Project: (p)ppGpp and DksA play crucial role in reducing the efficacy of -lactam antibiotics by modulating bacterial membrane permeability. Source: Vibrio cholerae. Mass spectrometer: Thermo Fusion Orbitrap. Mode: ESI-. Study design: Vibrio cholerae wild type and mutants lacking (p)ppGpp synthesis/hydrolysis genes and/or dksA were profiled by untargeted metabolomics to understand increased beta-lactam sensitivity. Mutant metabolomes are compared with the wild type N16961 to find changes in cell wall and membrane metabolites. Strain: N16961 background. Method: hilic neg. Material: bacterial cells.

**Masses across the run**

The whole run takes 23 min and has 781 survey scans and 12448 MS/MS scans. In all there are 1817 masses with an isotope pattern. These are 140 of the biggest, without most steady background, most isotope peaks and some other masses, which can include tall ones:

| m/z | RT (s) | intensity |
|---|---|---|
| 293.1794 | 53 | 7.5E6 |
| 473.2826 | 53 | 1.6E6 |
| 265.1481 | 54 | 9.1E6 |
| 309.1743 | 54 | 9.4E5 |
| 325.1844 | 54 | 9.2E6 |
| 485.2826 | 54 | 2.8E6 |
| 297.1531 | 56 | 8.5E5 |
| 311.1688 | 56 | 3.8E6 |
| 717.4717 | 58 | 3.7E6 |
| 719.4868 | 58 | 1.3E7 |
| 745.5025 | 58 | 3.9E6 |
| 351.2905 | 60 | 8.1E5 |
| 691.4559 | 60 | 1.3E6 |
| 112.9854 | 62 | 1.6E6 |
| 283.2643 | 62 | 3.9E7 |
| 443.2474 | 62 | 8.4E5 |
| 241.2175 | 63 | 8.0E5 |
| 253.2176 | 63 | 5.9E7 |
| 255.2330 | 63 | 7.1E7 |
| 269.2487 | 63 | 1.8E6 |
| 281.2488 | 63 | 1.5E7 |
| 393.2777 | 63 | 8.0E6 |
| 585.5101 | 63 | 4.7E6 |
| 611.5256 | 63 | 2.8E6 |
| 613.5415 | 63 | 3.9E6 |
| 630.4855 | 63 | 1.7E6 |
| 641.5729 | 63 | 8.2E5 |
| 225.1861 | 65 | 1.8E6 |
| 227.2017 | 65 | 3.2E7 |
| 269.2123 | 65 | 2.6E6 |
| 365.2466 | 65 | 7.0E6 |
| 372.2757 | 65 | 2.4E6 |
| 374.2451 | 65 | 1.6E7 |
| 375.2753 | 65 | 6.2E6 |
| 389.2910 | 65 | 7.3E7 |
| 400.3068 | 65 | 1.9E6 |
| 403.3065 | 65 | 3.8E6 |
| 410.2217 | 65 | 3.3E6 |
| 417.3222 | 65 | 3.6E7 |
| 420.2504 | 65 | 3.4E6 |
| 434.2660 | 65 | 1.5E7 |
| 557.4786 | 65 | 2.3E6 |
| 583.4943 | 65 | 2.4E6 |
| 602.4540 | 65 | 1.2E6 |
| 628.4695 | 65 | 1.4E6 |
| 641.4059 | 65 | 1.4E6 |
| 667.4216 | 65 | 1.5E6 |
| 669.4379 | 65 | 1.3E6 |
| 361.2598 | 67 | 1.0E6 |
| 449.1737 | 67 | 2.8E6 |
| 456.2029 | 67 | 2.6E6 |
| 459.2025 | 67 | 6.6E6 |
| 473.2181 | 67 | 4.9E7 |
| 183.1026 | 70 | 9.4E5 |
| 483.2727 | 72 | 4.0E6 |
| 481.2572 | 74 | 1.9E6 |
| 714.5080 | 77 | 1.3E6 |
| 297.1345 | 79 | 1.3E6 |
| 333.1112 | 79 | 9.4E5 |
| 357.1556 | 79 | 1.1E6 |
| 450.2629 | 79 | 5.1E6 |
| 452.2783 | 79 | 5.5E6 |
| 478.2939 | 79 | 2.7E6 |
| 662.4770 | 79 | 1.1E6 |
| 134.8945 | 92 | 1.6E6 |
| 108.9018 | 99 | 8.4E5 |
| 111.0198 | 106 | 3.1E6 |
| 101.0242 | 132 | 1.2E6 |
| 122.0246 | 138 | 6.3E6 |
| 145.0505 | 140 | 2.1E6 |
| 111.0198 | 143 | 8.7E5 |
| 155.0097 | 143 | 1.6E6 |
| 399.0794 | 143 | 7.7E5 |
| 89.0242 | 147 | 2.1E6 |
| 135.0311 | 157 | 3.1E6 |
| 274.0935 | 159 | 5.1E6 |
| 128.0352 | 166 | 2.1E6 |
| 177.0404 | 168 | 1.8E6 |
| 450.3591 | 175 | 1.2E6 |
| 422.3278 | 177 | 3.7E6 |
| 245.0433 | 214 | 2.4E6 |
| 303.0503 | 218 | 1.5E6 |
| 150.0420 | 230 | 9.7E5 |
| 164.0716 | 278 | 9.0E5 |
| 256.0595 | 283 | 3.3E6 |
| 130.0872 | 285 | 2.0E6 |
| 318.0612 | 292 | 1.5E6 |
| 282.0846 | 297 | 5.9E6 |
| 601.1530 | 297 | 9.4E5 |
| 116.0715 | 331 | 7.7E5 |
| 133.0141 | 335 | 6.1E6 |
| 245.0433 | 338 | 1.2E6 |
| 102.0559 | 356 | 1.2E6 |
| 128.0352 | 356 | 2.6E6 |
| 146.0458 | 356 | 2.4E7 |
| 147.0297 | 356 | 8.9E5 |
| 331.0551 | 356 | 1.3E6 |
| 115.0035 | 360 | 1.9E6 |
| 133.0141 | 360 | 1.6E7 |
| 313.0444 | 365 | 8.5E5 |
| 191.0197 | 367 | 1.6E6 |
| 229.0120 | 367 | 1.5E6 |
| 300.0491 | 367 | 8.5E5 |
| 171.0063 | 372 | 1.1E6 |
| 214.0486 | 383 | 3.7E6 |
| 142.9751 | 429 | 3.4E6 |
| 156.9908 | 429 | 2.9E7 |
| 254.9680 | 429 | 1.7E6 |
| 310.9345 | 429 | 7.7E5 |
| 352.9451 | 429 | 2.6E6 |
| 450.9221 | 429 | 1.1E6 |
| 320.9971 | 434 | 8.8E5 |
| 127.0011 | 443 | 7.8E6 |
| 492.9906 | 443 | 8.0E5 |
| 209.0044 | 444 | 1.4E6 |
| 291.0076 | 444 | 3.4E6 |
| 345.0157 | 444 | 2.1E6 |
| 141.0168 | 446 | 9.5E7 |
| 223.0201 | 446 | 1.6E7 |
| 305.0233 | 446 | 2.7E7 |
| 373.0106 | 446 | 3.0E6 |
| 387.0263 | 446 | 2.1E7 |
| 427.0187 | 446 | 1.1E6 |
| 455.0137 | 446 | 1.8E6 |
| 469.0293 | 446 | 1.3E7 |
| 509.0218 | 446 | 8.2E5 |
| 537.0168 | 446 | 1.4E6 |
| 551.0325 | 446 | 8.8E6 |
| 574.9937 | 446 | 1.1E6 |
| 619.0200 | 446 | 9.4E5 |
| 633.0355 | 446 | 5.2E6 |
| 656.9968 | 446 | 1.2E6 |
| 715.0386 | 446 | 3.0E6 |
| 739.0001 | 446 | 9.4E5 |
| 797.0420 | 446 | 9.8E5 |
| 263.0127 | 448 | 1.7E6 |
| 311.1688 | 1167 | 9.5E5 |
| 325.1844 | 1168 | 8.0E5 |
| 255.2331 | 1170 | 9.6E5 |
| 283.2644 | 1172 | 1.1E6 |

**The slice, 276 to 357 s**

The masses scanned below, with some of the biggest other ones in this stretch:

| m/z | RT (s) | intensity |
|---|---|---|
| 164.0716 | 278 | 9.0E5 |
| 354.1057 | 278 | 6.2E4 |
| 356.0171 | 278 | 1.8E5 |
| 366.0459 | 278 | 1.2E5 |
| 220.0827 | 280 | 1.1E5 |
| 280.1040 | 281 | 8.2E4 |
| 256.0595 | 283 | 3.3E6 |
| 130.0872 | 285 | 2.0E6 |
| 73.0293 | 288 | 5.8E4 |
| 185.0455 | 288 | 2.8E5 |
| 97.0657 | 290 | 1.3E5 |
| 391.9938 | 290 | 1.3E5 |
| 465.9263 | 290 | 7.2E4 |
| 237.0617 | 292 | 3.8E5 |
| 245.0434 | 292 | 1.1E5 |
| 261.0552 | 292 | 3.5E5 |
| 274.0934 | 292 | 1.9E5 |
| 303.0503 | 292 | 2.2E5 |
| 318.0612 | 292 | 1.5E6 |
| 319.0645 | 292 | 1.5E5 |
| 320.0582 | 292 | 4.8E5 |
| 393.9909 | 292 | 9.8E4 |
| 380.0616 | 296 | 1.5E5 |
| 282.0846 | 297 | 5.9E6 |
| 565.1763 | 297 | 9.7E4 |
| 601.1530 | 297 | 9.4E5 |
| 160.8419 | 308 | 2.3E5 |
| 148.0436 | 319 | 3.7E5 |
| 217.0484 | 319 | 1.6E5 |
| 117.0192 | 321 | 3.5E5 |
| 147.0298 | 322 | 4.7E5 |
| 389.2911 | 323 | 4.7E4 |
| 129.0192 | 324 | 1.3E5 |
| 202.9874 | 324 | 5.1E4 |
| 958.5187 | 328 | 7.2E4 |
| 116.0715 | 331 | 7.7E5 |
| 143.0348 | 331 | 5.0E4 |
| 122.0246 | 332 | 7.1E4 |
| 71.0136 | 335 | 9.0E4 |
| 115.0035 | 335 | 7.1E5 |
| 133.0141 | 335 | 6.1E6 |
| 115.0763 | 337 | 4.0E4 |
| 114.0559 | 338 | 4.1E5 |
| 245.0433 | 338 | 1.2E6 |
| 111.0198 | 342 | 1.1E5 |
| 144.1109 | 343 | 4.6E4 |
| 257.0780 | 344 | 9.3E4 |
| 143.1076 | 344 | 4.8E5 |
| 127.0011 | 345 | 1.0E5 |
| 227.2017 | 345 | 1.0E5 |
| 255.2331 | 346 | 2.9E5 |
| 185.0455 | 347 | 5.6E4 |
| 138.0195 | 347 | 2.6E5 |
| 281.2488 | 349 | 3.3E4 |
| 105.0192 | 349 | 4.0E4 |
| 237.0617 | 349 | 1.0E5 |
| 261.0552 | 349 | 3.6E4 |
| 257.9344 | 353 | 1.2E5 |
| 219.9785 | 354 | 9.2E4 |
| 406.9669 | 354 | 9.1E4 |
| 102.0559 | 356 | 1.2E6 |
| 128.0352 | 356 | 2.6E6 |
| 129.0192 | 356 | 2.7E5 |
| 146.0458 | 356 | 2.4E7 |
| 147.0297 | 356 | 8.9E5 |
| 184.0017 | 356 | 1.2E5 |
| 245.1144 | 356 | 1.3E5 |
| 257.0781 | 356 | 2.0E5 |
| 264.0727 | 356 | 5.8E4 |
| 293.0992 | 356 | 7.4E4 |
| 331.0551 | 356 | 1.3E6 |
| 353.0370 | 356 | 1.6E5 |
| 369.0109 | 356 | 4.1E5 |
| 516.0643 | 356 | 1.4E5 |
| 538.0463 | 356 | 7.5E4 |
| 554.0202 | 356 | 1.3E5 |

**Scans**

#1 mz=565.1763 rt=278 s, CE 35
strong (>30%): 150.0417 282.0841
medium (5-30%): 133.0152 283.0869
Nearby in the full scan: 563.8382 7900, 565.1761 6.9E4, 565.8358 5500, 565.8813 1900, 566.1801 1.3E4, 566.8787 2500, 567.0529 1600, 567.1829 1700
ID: Composition C20H25N10O10-; not identified further.
Annotated peaks: 150.0417: C5H4N5O-

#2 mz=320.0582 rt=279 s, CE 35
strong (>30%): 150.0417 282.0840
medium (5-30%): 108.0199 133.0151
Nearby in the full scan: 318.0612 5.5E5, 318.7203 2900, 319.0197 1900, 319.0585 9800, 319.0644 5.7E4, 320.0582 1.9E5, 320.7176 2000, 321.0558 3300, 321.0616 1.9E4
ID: Likely Guanosine, Nc1nc2c(ncn2C2OC(CO)C(O)C2O)c(=O)[nH]1 (C10H13N5O5, [M+Cl]-). What was isolated is the M+2 isotope of that ion.

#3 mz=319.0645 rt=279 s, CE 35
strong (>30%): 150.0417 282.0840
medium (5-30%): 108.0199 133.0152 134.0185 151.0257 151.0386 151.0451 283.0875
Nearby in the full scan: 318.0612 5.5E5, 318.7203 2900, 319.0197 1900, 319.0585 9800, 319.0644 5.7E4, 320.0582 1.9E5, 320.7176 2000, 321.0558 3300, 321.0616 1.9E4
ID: Likely Guanosine, Nc1nc2c(ncn2C2OC(CO)C(O)C2O)c(=O)[nH]1 (C10H13N5O5, [M+Cl]-). What was isolated is the M+1 isotope of that ion.

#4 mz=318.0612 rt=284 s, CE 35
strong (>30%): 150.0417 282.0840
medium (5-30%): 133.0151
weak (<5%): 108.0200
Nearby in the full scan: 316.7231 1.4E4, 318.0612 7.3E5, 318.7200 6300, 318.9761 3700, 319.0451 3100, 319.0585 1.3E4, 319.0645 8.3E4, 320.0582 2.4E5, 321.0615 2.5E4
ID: Likely Guanosine, Nc1nc2c(ncn2C2OC(CO)C(O)C2O)c(=O)[nH]1 (C10H13N5O5, [M+Cl]-). Class: Purine nucleosides.
Structure candidates for C10H13N5O5 [M+Cl]-, most likely first: 0.87 Guanosine, Nc1nc2c(ncn2C2OC(CO)C(O)C2O)c(=O)[nH]1; 0.13 something else
Annotated peaks: 108.0200: C4H2N3O-; 150.0417: C5H4N5O-; 282.0840: C10H12N5O5- (loss of HCl)

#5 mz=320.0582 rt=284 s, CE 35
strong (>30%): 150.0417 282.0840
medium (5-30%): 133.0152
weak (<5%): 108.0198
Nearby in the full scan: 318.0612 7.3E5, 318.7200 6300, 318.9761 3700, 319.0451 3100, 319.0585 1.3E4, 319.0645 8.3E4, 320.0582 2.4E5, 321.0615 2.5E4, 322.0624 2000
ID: Likely Guanosine, Nc1nc2c(ncn2C2OC(CO)C(O)C2O)c(=O)[nH]1 (C10H13N5O5, [M+Cl]-). What was isolated is the M+2 isotope of that ion.

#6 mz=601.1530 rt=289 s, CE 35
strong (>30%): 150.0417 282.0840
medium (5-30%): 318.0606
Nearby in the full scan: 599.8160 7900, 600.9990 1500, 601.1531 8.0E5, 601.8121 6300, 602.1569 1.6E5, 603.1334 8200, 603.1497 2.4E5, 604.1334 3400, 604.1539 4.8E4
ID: Composition C20H26ClN10O10-; not identified further. This ion alone may not settle the call.
Annotated peaks: 150.0417: C5H4N5O-

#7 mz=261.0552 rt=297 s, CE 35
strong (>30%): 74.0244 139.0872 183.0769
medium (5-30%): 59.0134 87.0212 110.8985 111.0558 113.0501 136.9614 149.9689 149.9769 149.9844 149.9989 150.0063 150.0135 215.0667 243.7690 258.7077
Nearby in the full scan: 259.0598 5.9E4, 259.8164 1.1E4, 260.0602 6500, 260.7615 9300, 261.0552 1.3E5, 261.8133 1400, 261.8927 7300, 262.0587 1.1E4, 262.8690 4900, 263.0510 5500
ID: Likely formula C9H14N2O5S ([M-H]-, ion C9H13N2O5S-). Class: Carboxylic acids and derivatives.
Structure candidates for C9H14N2O5S [M-H]-, most likely first: 0.13 O=C(O)CNC(=O)C1CCSCC(C(=O)O)N1 (in silico); 0.04 O=C(O)C(CS)NC(=O)C1CCCN1C(=O)O (in silico); 0.83 something else
Annotated peaks: 59.0134: C2H3O2-; 74.0244: C2H4NO2-; 111.0558: C5H7N2O-; 139.0872: C7H11N2O-; 150.0135: C8H6OS-•; 183.0769: C8H11N2O3- (loss of CH2O2S); 215.0667: C8H11N2O5- (loss of CH2S)

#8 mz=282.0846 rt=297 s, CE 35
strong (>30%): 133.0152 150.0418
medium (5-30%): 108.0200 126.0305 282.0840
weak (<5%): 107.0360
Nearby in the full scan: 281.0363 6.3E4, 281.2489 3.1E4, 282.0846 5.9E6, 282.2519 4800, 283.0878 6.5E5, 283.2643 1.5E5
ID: This mass peaks at the same time as that of scan 4, and the two masses fit one molecule, C10H13N5O5, as [M+Cl]- there and [M-H]- here. C10H13N5O5, seen as [M-H]-. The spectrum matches Guanosine, Nc1nc(=O)c2ncn(C3OC(CO)C(O)C3O)c2[nH]1 (MSI level 2). Class: Nucleosides, nucleotides, and analogues > Purine nucleosides.
Annotated peaks: 107.0360: C4H3N4-; 108.0200: C4H2N3O-; 126.0305: C4H4N3O2-; 150.0418: C5H4N5O-; 282.0840: C10H12N5O5- (precursor)

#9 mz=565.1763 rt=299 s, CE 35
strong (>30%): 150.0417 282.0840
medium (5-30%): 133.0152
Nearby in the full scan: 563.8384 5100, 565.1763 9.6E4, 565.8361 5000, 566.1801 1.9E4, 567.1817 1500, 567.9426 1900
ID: This mass peaks at the same time as that of scan 4, and the two masses fit one molecule, C10H13N5O5, as [M+Cl]- there and [2M-H]- here. That would make the ion C20H25N10O10-.
Annotated peaks: 150.0417: C5H4N5O-

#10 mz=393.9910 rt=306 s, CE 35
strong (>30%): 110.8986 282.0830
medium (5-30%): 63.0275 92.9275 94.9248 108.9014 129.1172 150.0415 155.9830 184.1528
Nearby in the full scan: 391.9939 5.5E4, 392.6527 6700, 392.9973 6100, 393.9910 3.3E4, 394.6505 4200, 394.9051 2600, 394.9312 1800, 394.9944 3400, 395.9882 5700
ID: Likely inorganic or metal-containing ion.

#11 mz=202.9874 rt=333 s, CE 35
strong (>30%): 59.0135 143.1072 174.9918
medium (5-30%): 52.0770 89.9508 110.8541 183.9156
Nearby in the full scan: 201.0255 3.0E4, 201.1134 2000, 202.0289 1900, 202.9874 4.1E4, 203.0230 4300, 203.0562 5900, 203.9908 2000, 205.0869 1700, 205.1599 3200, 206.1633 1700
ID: Precursor loses CO to 174.9918.

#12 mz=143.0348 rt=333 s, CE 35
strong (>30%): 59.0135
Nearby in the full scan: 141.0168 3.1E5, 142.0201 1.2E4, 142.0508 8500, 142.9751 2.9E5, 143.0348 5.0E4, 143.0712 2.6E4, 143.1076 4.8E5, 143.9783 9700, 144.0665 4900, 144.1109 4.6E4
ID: Ion formula probably C6H7O4-. The spectrum may be mixed.
Structure candidates for C6H8O4 [M-H]-, most likely first: 0.06 1-hydroxyethenyl 3-hydroxybut-2-enoate, C=C(O)OC(=O)C=C(C)O; 0.04 2-(acetyloxymethyl)prop-2-enoic acid, C=C(COC(C)=O)C(=O)O; 0.90 something else
Annotated peaks: 59.0135: C2H3O2- (loss of C4H4O2)

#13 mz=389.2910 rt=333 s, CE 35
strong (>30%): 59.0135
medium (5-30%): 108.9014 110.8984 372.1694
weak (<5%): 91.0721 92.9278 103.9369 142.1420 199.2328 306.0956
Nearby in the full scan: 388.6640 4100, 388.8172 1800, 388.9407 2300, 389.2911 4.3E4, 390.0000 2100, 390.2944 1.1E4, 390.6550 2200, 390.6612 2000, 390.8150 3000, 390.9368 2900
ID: Ion formula probably C21H41O6-. This scan alone may not settle the call.
Annotated peaks: 59.0135: C2H3O2-

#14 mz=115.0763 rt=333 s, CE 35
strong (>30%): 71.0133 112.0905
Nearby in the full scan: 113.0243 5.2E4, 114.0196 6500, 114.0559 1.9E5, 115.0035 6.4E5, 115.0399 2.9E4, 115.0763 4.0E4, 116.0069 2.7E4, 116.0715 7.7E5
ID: Likely formula C6H12O2 ([M-H]-, ion C6H11O2-). This scan alone may not settle the call. The spectrum may be mixed.
Annotated peaks: 71.0133: C3H3O2- (loss of C3H8)

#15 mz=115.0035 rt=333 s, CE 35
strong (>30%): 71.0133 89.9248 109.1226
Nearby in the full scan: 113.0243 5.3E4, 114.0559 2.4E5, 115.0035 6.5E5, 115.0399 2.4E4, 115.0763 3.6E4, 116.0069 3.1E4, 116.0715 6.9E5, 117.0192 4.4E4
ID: Composition C4H3O4-; not identified further. This scan alone may not settle the call.

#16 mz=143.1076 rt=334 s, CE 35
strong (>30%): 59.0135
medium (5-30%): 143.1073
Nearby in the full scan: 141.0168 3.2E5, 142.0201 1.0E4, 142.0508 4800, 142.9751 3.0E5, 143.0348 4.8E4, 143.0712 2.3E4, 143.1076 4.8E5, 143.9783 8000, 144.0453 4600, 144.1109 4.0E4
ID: Likely formula C8H16O2 ([M-H]-, ion C8H15O2-).
Structure candidates for C8H16O2 [M-H]-, most likely first: 0.25 Hexyl acetate, CCCCCCOC(C)=O; 0.75 something else
Annotated peaks: 59.0135: C2H3O2- (loss of C6H12); 143.1073: C8H15O2- (precursor)

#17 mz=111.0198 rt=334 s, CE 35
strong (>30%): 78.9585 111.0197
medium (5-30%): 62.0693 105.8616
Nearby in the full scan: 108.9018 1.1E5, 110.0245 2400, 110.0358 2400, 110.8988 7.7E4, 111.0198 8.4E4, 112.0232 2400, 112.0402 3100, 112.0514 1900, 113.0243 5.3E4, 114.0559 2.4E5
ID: Ion formula probably C4H3N2O2-. This scan alone may not settle the call. The spectrum may be mixed.

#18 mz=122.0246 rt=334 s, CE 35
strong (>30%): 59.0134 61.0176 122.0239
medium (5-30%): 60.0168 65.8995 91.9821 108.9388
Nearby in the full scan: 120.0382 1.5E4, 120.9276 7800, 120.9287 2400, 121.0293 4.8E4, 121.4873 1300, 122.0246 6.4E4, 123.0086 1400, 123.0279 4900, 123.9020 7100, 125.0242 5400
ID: Ion formula probably C6H4NO2-. This scan alone may not settle the call.

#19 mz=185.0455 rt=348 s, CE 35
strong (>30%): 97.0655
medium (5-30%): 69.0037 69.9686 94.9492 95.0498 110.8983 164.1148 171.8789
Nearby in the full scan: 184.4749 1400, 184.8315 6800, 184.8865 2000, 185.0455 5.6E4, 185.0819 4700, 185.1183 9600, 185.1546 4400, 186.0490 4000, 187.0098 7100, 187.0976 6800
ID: Likely formula C8H10O5 ([M-H]-, ion C8H9O5-). This scan alone may not settle the call.
Structure candidates for C8H10O5 [M-H]-, most likely first: 0.37 Endothall, O=C(O)C1C2CCC(O2)C1C(=O)O; 0.03 2-[(Z)-4-hydroxypent-3-en-2-ylidene]propanedioic acid, CC(O)=CC(C)=C(C(=O)O)C(=O)O; 0.03 4-hydroxycyclohexene-1,2-dicarboxylic acid, O=C(O)C1=C(C(=O)O)CC(O)CC1; 0.57 something else
Annotated peaks: 95.0498: C6H7O- (loss of C2H2O4); 97.0655: C6H9O- (loss of C2O4)

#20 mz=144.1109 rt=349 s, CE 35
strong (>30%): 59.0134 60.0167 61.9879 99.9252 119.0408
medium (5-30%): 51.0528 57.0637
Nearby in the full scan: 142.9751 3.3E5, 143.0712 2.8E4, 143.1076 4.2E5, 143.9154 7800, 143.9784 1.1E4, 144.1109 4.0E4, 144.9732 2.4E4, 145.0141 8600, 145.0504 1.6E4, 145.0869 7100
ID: Ion formula probably C8H15O2-. What was isolated is the M+1 isotope of that ion.

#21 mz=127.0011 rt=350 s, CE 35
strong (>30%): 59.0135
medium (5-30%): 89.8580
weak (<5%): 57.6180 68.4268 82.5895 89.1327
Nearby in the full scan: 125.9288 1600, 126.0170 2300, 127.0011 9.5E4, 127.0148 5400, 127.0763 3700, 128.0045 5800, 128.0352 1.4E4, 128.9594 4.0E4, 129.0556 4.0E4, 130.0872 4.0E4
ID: Tentatively Glyceric acid, O=C(O)C(O)CO (C3H6O4, [M+Na-2H]-). This ion alone may not settle the call.
Annotated peaks: 59.0135: C2H3O2- (loss of CHNaO2)

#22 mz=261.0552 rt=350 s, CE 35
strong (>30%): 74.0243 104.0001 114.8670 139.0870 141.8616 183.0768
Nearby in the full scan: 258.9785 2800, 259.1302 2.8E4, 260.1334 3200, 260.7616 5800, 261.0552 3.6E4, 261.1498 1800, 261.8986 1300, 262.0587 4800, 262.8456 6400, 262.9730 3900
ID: Ion formula probably C9H13N2O5S-. This scan alone may not settle the call.
Annotated peaks: 74.0243: C2H4NO2-; 139.0870: C7H11N2O-; 183.0768: C8H11N2O3- (loss of CH2O2S)

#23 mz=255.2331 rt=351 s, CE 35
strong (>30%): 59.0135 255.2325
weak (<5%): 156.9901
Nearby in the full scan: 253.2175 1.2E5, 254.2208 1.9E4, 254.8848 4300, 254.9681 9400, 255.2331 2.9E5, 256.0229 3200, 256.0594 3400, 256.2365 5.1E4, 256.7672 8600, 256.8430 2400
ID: Likely formula C16H32O2 ([M-H]-, ion C16H31O2-).
Structure candidates for C16H32O2 [M-H]-, most likely first: 0.07 tetradecan-2-yl acetate, CCCCCCCCCCCCC(C)OC(C)=O; 0.06 Tetradecyl acetate, CCCCCCCCCCCCCCOC(C)=O; 0.05 tetradecan-6-yl acetate, CCCCCCCCC(CCCCC)OC(C)=O; 0.04 tetradecan-7-yl acetate, CCCCCCCC(CCCCCC)OC(C)=O; 0.78 something else
Annotated peaks: 59.0135: C2H3O2-; 255.2325: C16H31O2- (precursor)

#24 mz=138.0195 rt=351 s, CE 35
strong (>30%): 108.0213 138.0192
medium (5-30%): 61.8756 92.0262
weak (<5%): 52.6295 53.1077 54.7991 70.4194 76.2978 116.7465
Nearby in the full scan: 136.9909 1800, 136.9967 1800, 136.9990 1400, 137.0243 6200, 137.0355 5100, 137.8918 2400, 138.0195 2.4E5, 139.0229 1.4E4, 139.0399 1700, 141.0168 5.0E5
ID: Likely formula C6H5NO3 ([M-H]-, ion C6H4NO3-).

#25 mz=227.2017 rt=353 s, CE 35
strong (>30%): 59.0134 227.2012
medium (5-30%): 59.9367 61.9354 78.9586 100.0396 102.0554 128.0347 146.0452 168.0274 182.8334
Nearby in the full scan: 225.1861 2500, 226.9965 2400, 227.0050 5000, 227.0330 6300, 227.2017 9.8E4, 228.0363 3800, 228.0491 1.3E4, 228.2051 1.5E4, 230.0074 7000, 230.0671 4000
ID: Likely formula C14H28O2 ([M-H]-, ion C14H27O2-).

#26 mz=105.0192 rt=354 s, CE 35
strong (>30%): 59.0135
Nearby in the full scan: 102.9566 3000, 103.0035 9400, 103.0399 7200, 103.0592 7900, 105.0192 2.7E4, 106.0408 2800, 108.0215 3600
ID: Composition C3H5O4-; not identified further. This scan alone may not settle the call.
Annotated peaks: 59.0135: C2H3O2- (loss of CH2O2)

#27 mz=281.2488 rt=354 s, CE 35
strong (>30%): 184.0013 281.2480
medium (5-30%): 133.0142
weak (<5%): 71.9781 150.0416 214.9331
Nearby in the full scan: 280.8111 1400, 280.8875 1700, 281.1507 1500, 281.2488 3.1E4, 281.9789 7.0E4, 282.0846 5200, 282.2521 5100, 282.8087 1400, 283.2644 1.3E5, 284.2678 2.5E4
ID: Ion formula probably C18H33O2-. Some main peaks are unassigned, so the spectrum may be mixed. The spectrum may be mixed.

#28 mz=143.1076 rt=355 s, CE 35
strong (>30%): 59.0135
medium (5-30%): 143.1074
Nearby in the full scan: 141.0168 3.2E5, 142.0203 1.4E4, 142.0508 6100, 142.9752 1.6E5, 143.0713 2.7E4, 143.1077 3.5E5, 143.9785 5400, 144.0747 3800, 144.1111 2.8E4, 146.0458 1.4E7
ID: Likely formula C8H16O2 ([M-H]-, ion C8H15O2-). This scan alone may not settle the call.
Structure candidates for C8H16O2 [M-H]-, most likely first: 0.22 Hexyl acetate, CCCCCCOC(C)=O; 0.78 something else
Annotated peaks: 59.0135: C2H3O2- (loss of C6H12); 143.1074: C8H15O2- (precursor)

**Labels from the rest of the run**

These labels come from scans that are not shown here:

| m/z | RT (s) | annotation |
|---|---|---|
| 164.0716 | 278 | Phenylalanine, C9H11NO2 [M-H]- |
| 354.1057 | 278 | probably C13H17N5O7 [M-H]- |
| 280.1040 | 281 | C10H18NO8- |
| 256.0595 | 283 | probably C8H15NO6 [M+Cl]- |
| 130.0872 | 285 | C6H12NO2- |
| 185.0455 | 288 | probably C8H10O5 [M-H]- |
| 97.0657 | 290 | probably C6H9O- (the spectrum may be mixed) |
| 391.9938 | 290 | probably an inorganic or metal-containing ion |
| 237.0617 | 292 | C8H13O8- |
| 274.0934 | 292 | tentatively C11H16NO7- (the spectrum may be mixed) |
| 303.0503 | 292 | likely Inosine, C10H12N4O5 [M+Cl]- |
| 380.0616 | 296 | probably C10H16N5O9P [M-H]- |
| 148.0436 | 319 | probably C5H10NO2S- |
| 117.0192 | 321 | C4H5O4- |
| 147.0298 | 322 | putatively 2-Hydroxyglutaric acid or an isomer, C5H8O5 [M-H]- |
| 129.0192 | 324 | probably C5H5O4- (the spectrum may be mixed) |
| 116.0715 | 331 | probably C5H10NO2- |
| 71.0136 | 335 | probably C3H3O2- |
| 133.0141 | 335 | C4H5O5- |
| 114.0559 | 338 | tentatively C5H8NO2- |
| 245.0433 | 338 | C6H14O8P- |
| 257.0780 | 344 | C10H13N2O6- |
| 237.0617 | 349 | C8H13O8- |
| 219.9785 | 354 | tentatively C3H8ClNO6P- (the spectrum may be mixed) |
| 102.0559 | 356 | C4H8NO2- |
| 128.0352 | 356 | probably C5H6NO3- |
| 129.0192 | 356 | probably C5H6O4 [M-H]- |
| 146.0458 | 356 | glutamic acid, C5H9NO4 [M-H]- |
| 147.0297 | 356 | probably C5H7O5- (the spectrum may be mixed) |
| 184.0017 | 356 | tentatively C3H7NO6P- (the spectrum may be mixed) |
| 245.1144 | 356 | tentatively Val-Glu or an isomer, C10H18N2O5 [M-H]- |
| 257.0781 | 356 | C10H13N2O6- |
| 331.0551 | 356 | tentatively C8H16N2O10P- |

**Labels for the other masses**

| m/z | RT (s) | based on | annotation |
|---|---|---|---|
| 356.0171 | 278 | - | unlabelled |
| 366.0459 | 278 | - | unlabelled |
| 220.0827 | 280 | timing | probably [M-H]- of the molecule that gives 256.0595 (C8H15NO6) |
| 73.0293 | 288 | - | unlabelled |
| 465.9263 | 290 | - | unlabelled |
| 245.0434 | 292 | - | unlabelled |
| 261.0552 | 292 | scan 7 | probably C9H14N2O5S [M-H]- |
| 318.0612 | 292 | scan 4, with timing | probably [M+Cl]- of the molecule that gives 282.0846 (putatively Guanosine) |
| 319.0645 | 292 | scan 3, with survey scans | probably an isotope peak of 318.0612 |
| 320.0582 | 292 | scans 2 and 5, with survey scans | probably an isotope peak of 318.0612 |
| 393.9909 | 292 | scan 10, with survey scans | probably an isotope peak of 391.9938 |
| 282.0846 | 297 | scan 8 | putatively Guanosine, C10H13N5O5 [M-H]- |
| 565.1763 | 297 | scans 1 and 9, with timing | probably [2M-H]- of the molecule that gives 282.0846 (putatively Guanosine) |
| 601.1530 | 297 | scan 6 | probably C20H26ClN10O10- |
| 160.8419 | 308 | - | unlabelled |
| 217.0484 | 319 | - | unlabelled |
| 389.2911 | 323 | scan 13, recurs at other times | tentatively C21H41O6- (perhaps background, or a peak's tail) |
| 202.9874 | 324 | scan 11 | unlabelled |
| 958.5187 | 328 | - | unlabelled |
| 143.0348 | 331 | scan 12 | tentatively C6H7O4- (the spectrum may be mixed) |
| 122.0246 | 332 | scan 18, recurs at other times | tentatively C6H4NO2- (perhaps background, or a peak's tail) |
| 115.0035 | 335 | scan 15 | probably C4H3O4- |
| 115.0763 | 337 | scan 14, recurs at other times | probably C6H12O2 [M-H]- (the spectrum may be mixed) (perhaps background, or a peak's tail) |
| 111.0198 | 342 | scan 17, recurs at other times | tentatively C4H3N2O2- (the spectrum may be mixed) (perhaps background, or a peak's tail) |
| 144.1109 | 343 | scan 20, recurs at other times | perhaps an isotope peak of C8H15O2- (perhaps background, or a peak's tail) |
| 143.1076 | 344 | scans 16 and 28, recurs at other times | probably C8H16O2 [M-H]- (perhaps background, or a peak's tail) |
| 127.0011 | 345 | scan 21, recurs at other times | tentatively Glyceric acid, C3H6O4 [M+Na-2H]- (perhaps background, or a peak's tail) |
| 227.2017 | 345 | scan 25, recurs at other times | probably C14H28O2 [M-H]- (perhaps background, or a peak's tail) |
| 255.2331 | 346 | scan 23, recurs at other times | probably C16H32O2 [M-H]- (perhaps background, or a peak's tail) |
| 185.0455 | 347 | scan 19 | probably C8H10O5 [M-H]- |
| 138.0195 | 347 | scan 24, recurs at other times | probably C6H5NO3 [M-H]- (perhaps background, or a peak's tail) |
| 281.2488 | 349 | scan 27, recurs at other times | tentatively C18H33O2- (the spectrum may be mixed) (perhaps background, or a peak's tail) |
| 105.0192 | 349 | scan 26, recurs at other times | probably C3H5O4- (perhaps background, or a peak's tail) |
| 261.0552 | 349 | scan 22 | tentatively C9H13N2O5S- |
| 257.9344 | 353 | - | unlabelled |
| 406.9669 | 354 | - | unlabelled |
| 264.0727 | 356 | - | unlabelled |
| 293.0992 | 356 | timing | probably [2M-H]- of the molecule that gives 146.0458 (glutamic acid) |
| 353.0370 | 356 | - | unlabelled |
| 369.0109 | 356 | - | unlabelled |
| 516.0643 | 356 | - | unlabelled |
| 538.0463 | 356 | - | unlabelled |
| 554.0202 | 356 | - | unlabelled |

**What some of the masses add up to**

- At 283 s, 2 masses probably come from one molecule, C8H15NO6: 256.0595 [M+Cl]- and 220.0827 [M-H]-.
- At 297 s, 3 masses probably come from one molecule, putatively Guanosine (C10H13N5O5): 282.0846 [M-H]-, 318.0612 [M+Cl]- and 565.1763 [2M-H]-.
- At 356 s, 2 masses probably come from one molecule, glutamic acid (C5H9NO4): 146.0458 [M-H]- and 293.0992 [2M-H]-.